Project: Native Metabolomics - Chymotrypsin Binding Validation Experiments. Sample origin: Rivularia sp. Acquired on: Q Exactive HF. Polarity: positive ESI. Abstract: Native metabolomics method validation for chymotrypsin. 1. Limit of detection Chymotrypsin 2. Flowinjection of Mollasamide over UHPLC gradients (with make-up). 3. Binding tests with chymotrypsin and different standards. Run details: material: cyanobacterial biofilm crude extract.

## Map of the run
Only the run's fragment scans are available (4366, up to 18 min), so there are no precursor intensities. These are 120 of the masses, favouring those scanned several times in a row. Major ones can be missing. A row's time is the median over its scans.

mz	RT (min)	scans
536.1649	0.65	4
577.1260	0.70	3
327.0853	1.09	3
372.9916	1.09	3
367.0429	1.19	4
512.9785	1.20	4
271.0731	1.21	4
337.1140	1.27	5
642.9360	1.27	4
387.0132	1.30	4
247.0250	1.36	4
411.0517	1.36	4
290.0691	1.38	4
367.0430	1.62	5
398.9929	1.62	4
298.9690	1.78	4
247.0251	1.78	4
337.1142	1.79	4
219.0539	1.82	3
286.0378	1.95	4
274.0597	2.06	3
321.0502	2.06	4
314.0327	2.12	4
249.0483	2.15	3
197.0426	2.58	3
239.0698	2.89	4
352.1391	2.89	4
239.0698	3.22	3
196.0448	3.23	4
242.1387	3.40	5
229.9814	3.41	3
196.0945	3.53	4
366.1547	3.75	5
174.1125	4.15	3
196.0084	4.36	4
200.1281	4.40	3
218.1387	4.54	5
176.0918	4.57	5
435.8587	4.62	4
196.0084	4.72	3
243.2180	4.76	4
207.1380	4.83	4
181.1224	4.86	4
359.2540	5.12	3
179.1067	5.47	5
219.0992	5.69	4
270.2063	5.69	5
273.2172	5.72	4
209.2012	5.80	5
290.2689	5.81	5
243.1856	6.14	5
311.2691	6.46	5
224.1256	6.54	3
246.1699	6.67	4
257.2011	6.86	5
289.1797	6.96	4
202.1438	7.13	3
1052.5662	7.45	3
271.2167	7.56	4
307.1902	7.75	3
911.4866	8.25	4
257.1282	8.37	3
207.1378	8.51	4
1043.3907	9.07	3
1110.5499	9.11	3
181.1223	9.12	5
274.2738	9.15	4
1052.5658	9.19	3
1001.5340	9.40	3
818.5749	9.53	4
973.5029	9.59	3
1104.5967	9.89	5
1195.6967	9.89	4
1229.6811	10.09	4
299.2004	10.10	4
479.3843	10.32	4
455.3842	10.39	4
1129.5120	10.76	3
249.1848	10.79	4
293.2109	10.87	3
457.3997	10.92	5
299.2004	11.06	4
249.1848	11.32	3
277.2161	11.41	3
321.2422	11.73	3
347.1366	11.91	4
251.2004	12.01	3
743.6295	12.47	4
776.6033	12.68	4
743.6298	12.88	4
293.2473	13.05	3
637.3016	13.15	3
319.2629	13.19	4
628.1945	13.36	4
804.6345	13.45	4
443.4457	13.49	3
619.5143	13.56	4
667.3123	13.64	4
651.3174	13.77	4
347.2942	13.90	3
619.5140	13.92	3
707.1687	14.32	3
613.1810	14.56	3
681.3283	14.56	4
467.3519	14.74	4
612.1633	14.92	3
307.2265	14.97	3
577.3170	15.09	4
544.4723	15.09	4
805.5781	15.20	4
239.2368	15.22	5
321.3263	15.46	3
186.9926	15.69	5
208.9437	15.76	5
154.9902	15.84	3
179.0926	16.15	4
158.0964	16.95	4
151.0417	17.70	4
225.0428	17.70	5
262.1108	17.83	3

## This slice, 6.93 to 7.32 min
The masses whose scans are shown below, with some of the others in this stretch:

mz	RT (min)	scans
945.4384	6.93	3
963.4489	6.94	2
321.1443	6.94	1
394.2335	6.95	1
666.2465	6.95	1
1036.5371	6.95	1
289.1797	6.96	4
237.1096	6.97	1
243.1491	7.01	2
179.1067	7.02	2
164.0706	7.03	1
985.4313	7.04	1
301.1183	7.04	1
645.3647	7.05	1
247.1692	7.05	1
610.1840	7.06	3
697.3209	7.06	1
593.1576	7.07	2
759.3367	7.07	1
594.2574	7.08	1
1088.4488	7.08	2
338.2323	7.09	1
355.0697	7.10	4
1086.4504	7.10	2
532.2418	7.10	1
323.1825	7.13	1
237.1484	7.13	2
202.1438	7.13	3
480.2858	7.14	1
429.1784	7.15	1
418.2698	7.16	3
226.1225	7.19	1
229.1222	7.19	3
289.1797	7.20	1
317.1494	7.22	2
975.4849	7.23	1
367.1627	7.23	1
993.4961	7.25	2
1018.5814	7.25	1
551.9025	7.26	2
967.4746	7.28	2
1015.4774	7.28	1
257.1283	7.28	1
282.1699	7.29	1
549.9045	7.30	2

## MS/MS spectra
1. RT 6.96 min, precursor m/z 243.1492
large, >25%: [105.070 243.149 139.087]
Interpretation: Ion formula C15H19N2O+; adduct and structure open.
Assigned peaks:
- m/z 243.149 C15H19N2O+ (precursor)
- m/z 139.087 C7H11N2O+
- m/z 105.070 C8H9+

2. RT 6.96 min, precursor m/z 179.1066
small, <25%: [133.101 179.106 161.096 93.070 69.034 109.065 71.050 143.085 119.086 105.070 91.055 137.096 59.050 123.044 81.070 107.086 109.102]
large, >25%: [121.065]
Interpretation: Ion formula C11H15O2+; adduct and structure open.
Assigned peaks:
- m/z 179.106 C11H15O2+ (precursor)
- m/z 161.096 C11H13O+ (H2O lost)
- m/z 143.085 C11H11+ (2 H2O lost)
- m/z 137.096 C9H13O+ (C2H2O lost)
- m/z 133.101 C10H13+ (CH2O2 lost)
- m/z 123.044 C7H7O2+ (C4H8 lost)
- m/z 121.065 C8H9O+ (C3H6O lost)
- m/z 119.086 C9H11+ (C2H4O2 lost)
- m/z 109.065 C7H9O+ (C4H6O lost)
- m/z 105.070 C8H9+ (C3H6O2 lost)
- m/z 93.070 C7H9+ (C4H6O2 lost)
- m/z 91.055 C7H7+ (C4H8O2 lost)
- m/z 81.070 C6H9+ (C5H6O2 lost)
- m/z 71.050 C4H7O+
- m/z 69.034 C4H5O+
- m/z 59.050 C3H7O+

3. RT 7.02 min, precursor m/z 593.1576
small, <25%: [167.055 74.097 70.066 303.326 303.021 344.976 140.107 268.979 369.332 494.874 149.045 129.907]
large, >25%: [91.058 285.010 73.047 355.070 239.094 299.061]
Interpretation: Reads as siloxane background ion.

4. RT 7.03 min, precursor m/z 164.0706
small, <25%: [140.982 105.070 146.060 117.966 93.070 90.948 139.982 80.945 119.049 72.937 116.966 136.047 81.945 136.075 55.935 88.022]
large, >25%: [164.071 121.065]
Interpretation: Likely formula C9H9NO2 ([M+H]+, ion C9H10NO2+).
Assigned peaks:
- m/z 164.071 C9H10NO2+ (precursor)
- m/z 146.060 C9H8NO+ (H2O lost)
- m/z 121.065 C8H9O+ (HNCO lost)
- m/z 119.049 C8H7O+ (CH3NO lost)
- m/z 105.070 C8H9+ (CHNO2 lost)
- m/z 93.070 C7H9+ (C2HNO2 lost)

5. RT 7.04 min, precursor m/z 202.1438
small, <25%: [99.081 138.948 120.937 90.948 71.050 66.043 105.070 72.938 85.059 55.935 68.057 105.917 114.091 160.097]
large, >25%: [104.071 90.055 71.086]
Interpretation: Likely formula C10H19NO3 ([M+H]+, ion C10H20NO3+). Class: Carboxylic acids and derivatives.
Assigned peaks:
- m/z 105.070 C8H9+
- m/z 104.071 C4H10NO2+ (C6H10O lost)
- m/z 99.081 C6H11O+
- m/z 90.055 C3H8NO2+
- m/z 71.086 C5H11+
- m/z 71.050 C4H7O+

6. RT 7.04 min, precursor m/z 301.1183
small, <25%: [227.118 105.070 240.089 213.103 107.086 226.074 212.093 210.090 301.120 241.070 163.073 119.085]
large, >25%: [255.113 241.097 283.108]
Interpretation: Likely formula C16H16N2O4 ([M+H]+, ion C16H17N2O4+).
Assigned peaks:
- m/z 301.120 C16H17N2O4+ (precursor)
- m/z 283.108 C16H15N2O3+ (H2O lost)
- m/z 255.113 C15H15N2O2+ (CH2O2 lost)
- m/z 241.097 C14H13N2O2+ (C2H4O2 lost)
- m/z 240.089 C14H12N2O2+•
- m/z 227.118 C14H15N2O+ (C2H2O3 lost)
- m/z 213.103 C13H13N2O+ (C3H4O3 lost)
- m/z 107.086 C8H11+
- m/z 105.070 C8H9+
Chance of each structure for C16H16N2O4 [M+H]+:
- C=CC1=C(C)C(=CC2=C(C)C(=CCC(=O)O)C(=O)N2)NC1=O (in silico) 5%
- C=CC1=C(C)C(=O)NC1=CC1=C(C)C(=CCC(=O)O)C(=O)N1 (in silico) 5%
- something else 90%

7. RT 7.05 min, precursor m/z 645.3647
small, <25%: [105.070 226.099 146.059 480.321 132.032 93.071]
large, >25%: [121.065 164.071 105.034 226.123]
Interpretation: Low-mass fragments fit 121.065 C8H9O+, 105.070 C8H9+.

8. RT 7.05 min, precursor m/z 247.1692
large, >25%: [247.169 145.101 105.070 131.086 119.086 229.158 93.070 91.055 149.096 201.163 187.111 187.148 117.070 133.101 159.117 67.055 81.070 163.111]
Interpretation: Ion formula C16H23O2+; adduct and structure open.
Assigned peaks:
- m/z 247.169 C16H23O2+ (precursor)
- m/z 187.148 C14H19+ (C2H4O2 lost)
- m/z 187.111 C13H15O+ (C3H8O lost)
- m/z 163.111 C11H15O+ (C5H8O lost)
- m/z 159.117 C12H15+ (C4H8O2 lost)
- m/z 149.096 C10H13O+ (C6H10O lost)
- m/z 145.101 C11H13+
- m/z 133.101 C10H13+
- m/z 131.086 C10H11+
- m/z 119.086 C9H11+
- m/z 117.070 C9H9+
- m/z 105.070 C8H9+
- m/z 93.070 C7H9+
- m/z 91.055 C7H7+
- m/z 81.070 C6H9+
- m/z 67.055 C5H7+

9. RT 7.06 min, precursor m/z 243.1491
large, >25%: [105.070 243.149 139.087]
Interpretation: Ion formula C15H19N2O+; adduct and structure open.
Assigned peaks:
- m/z 243.149 C15H19N2O+ (precursor)
- m/z 139.087 C7H11N2O+
- m/z 105.070 C8H9+

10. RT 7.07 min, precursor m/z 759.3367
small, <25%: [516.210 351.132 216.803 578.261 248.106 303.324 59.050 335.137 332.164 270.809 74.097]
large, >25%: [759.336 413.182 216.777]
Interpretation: Low-mass fragments fit 74.097 C4H12N+, 59.050 C3H7O+.

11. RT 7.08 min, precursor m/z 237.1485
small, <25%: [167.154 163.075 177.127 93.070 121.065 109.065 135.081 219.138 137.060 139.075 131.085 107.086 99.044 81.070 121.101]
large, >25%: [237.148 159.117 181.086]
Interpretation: Likely formula C14H20O3 ([M+H]+, ion C14H21O3+).
Assigned peaks:
- m/z 237.148 C14H21O3+ (precursor)
- m/z 219.138 C14H19O2+ (H2O lost)
- m/z 181.086 C10H13O3+ (C4H8 lost)
- m/z 177.127 C12H17O+ (C2H4O2 lost)
- m/z 163.075 C10H11O2+ (C4H10O lost)
- m/z 159.117 C12H15+ (C2H6O3 lost)
- m/z 139.075 C8H11O2+ (C6H10O lost)
- m/z 137.060 C8H9O2+
- m/z 135.081 C9H11O+
- m/z 131.085 C10H11+
- m/z 121.101 C9H13+
- m/z 121.065 C8H9O+
- m/z 109.065 C7H9O+
- m/z 107.086 C8H11+
- m/z 99.044 C5H7O2+
- m/z 93.070 C7H9+
- m/z 81.070 C6H9+

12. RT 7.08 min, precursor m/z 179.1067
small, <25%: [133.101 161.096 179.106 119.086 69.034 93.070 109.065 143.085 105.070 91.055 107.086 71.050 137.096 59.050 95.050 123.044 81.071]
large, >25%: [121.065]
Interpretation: Ion formula C11H15O2+; adduct and structure open.
Assigned peaks:
- m/z 179.106 C11H15O2+ (precursor)
- m/z 161.096 C11H13O+ (H2O lost)
- m/z 143.085 C11H11+ (2 H2O lost)
- m/z 137.096 C9H13O+ (C2H2O lost)
- m/z 133.101 C10H13+ (CH2O2 lost)
- m/z 123.044 C7H7O2+ (C4H8 lost)
- m/z 121.065 C8H9O+ (C3H6O lost)
- m/z 119.086 C9H11+ (C2H4O2 lost)
- m/z 109.065 C7H9O+ (C4H6O lost)
- m/z 107.086 C8H11+ (C3H4O2 lost)
- m/z 105.070 C8H9+ (C3H6O2 lost)
- m/z 95.050 C6H7O+ (C5H8O lost)
- m/z 93.070 C7H9+ (C4H6O2 lost)
- m/z 91.055 C7H7+ (C4H8O2 lost)
- m/z 81.071 C6H9+ (C5H6O2 lost)
- m/z 71.050 C4H7O+
- m/z 69.034 C4H5O+
- m/z 59.050 C3H7O+

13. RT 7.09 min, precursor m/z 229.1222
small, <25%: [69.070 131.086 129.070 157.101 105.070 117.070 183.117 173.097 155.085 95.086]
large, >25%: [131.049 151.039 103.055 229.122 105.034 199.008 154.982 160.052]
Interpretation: Ion formula C15H17O2+; adduct and structure open.
Assigned peaks:
- m/z 229.122 C15H17O2+ (precursor)
- m/z 183.117 C14H15+ (CH2O2 lost)
- m/z 173.097 C12H13O+ (C3H4O lost)
- m/z 160.052 C10H8O2+•
- m/z 157.101 C12H13+ (C3H4O2 lost)
- m/z 155.085 C12H11+ (C3H6O2 lost)
- m/z 131.086 C10H11+ (C5H6O2 lost)
- m/z 131.049 C9H7O+ (C6H10O lost)
- m/z 129.070 C10H9+
- m/z 117.070 C9H9+
- m/z 105.070 C8H9+
- m/z 105.034 C7H5O+
- m/z 103.055 C8H7+
- m/z 95.086 C7H11+
- m/z 69.070 C5H9+

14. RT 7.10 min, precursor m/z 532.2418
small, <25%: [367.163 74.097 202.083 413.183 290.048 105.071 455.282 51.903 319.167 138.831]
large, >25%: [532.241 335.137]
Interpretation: Low-mass fragments fit 105.071 C8H9+, 74.097 C4H12N+.

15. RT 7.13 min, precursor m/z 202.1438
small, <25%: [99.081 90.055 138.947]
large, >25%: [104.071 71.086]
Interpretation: Likely formula C10H19NO3 ([M+H]+, ion C10H20NO3+). Class: Carboxylic acids and derivatives.
Assigned peaks:
- m/z 104.071 C4H10NO2+ (C6H10O lost)
- m/z 99.081 C6H11O+
- m/z 90.055 C3H8NO2+
- m/z 71.086 C5H11+

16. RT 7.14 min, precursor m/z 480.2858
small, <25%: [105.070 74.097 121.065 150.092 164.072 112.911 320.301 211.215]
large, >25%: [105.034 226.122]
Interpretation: Low-mass fragments fit 150.092 C9H12NO+, 121.065 C8H9O+, 105.070 C8H9+, 74.097 C4H12N+.

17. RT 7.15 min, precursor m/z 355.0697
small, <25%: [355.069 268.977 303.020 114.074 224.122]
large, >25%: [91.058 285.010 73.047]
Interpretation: Reads as siloxane background ion.

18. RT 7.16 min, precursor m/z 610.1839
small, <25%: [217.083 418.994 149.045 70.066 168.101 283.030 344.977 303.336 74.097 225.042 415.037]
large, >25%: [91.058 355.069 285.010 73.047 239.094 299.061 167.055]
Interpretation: Reads as siloxane background ion.

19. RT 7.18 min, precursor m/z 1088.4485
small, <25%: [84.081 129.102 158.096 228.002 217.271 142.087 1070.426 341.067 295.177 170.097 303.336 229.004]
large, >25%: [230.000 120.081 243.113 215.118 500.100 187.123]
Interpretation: Low-mass fragments fit 170.097 C12H12N+, 158.096 C11H12N+, 142.087 C7H12NO2+, 129.102 C6H13N2O+, 120.081 C8H10N+, 84.081 C5H10N+.

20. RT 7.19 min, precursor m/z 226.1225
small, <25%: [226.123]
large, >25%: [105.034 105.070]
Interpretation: Ion formula C15H16NO+; adduct and structure open. Class: Benzene and substituted derivatives.
Assigned peaks:
- m/z 226.123 C15H16NO+ (precursor)
- m/z 105.070 C8H9+
- m/z 105.034 C7H5O+

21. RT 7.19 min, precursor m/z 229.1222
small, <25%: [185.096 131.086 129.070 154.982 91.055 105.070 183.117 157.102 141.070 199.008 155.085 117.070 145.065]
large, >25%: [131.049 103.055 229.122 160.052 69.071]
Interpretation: Ion formula C15H17O2+; adduct and structure open.
Assigned peaks:
- m/z 229.122 C15H17O2+ (precursor)
- m/z 185.096 C13H13O+ (C2H4O lost)
- m/z 183.117 C14H15+ (CH2O2 lost)
- m/z 160.052 C10H8O2+•
- m/z 157.102 C12H13+ (C3H4O2 lost)
- m/z 155.085 C12H11+ (C3H6O2 lost)
- m/z 145.065 C10H9O+ (C5H8O lost)
- m/z 141.070 C11H9+ (C4H8O2 lost)
- m/z 131.086 C10H11+ (C5H6O2 lost)
- m/z 131.049 C9H7O+ (C6H10O lost)
- m/z 129.070 C10H9+
- m/z 117.070 C9H9+
- m/z 105.070 C8H9+
- m/z 103.055 C8H7+
- m/z 91.055 C7H7+
- m/z 69.071 C5H9+

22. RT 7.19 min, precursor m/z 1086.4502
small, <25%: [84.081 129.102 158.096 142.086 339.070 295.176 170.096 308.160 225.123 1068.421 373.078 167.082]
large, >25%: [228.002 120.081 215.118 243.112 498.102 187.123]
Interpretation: Low-mass fragments fit 170.096 C12H12N+, 142.086 C7H12NO2+, 129.102 C6H13N2O+, 120.081 C8H10N+, 84.081 C5H10N+.

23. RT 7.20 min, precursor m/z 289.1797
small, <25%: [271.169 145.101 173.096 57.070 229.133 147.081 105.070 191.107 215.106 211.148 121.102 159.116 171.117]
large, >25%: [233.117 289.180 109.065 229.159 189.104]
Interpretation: Ion formula C18H25O3+; adduct and structure open.
Assigned peaks:
- m/z 289.180 C18H25O3+ (precursor)
- m/z 233.117 C14H17O3+ (C4H8 lost)
- m/z 229.159 C16H21O+ (C2H4O2 lost)
- m/z 191.107 C12H15O2+ (C6H10O lost)
- m/z 173.096 C12H13O+
- m/z 171.117 C13H15+
- m/z 159.116 C12H15+
- m/z 147.081 C10H11O+
- m/z 145.101 C11H13+
- m/z 121.102 C9H13+
- m/z 109.065 C7H9O+
- m/z 105.070 C8H9+
- m/z 57.070 C4H9+

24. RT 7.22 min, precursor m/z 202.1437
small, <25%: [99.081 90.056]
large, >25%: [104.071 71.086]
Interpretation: Likely formula C10H19NO3 ([M+H]+, ion C10H20NO3+). Class: Carboxylic acids and derivatives.
Assigned peaks:
- m/z 104.071 C4H10NO2+ (C6H10O lost)
- m/z 99.081 C6H11O+
- m/z 90.056 C3H8NO2+
- m/z 71.086 C5H11+

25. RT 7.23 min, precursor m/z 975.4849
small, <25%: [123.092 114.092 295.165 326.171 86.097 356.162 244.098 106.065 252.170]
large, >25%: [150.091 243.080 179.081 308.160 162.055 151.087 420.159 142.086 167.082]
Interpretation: Low-mass fragments fit 167.082 C8H11N2O2+, 151.087 C8H11N2O+, 150.091 C9H12NO+, 142.086 C7H12NO2+, 123.092 C7H11N2+, 114.092 C6H12NO+, 106.065 C7H8N+, 86.097 C5H12N+.

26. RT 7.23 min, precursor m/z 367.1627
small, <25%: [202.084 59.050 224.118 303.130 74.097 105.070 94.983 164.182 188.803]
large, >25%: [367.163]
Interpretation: Low-mass fragments fit 105.070 C8H9+, 74.097 C4H12N+.

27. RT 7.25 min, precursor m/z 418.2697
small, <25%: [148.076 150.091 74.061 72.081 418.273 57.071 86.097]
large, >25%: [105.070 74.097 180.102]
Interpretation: Low-mass fragments fit 105.070 C8H9+, 74.097 C4H12N+, 74.061 C3H8NO+.

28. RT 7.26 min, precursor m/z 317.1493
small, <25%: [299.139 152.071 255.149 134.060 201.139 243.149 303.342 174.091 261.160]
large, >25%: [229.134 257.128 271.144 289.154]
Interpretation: Likely formula C17H20N2O4 ([M+H]+, ion C17H21N2O4+). Class: Tetrapyrroles and derivatives.
Assigned peaks:
- m/z 299.139 C17H19N2O3+ (H2O lost)
- m/z 289.154 C16H21N2O3+ (CO lost)
- m/z 271.144 C16H19N2O2+ (CH2O2 lost)
- m/z 257.128 C15H17N2O2+ (C2H4O2 lost)
- m/z 243.149 C15H19N2O+ (C2H2O3 lost)
- m/z 229.134 C14H17N2O+ (C3H4O3 lost)
- m/z 201.139 C13H17N2+
- m/z 152.071 C8H10NO2+
- m/z 134.060 C8H8NO+
Chance of each structure for C17H20N2O4 [M+H]+:
- CCC1=C(C)C(=O)NC1=Cc1[nH]c(C=O)c(CCC(=O)O)c1C (in silico) 11%
- CCC1=C(C)C(=Cc2[nH]c(C=O)c(CCC(=O)O)c2C)NC1=O (in silico) 5%
- something else 84%

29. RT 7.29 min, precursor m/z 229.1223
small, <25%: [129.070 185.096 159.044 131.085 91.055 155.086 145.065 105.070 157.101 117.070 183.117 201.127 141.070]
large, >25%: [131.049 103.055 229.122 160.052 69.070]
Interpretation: Ion formula C15H17O2+; adduct and structure open.
Assigned peaks:
- m/z 229.122 C15H17O2+ (precursor)
- m/z 201.127 C14H17O+ (CO lost)
- m/z 185.096 C13H13O+ (C2H4O lost)
- m/z 183.117 C14H15+ (CH2O2 lost)
- m/z 160.052 C10H8O2+•
- m/z 159.044 C10H7O2+ (C5H10 lost)
- m/z 157.101 C12H13+ (C3H4O2 lost)
- m/z 155.086 C12H11+ (C3H6O2 lost)
- m/z 145.065 C10H9O+ (C5H8O lost)
- m/z 141.070 C11H9+ (C4H8O2 lost)
- m/z 131.085 C10H11+ (C5H6O2 lost)
- m/z 131.049 C9H7O+ (C6H10O lost)
- m/z 129.070 C10H9+
- m/z 117.070 C9H9+
- m/z 105.070 C8H9+
- m/z 103.055 C8H7+
- m/z 91.055 C7H7+
- m/z 69.070 C5H9+

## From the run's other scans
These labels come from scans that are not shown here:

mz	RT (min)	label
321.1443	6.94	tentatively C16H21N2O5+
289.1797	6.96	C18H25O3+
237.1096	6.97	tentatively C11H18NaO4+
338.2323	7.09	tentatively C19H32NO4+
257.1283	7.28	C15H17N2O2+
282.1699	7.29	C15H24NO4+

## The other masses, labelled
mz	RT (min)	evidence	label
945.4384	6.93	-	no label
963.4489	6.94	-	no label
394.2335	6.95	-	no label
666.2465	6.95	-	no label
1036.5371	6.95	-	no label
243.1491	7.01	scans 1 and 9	C15H19N2O+
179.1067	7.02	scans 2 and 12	C11H15O2+
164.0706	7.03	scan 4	probably C9H9NO2 [M+H]+
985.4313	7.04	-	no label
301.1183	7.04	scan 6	probably C16H16N2O4 [M+H]+
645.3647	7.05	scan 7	no label
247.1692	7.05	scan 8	C16H23O2+
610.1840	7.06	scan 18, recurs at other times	probably a siloxane background ion (perhaps background, or a peak's tail)
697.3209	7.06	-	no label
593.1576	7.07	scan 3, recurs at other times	probably a siloxane background ion (perhaps background, or a peak's tail)
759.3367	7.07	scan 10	no label
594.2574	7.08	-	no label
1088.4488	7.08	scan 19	no label
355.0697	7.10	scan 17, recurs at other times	probably a siloxane background ion (perhaps background, or a peak's tail)
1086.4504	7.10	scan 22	no label
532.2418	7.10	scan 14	no label
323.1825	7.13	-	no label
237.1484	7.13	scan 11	probably C14H20O3 [M+H]+
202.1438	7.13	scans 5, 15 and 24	probably C10H19NO3 [M+H]+
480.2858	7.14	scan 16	no label
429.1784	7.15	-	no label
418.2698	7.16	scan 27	no label
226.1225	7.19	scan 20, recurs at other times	C15H16NO+ (perhaps background, or a peak's tail)
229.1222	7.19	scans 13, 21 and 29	C15H17O2+
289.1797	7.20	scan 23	C18H25O3+
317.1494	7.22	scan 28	probably C17H20N2O4 [M+H]+
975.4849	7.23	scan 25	no label
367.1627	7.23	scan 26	no label
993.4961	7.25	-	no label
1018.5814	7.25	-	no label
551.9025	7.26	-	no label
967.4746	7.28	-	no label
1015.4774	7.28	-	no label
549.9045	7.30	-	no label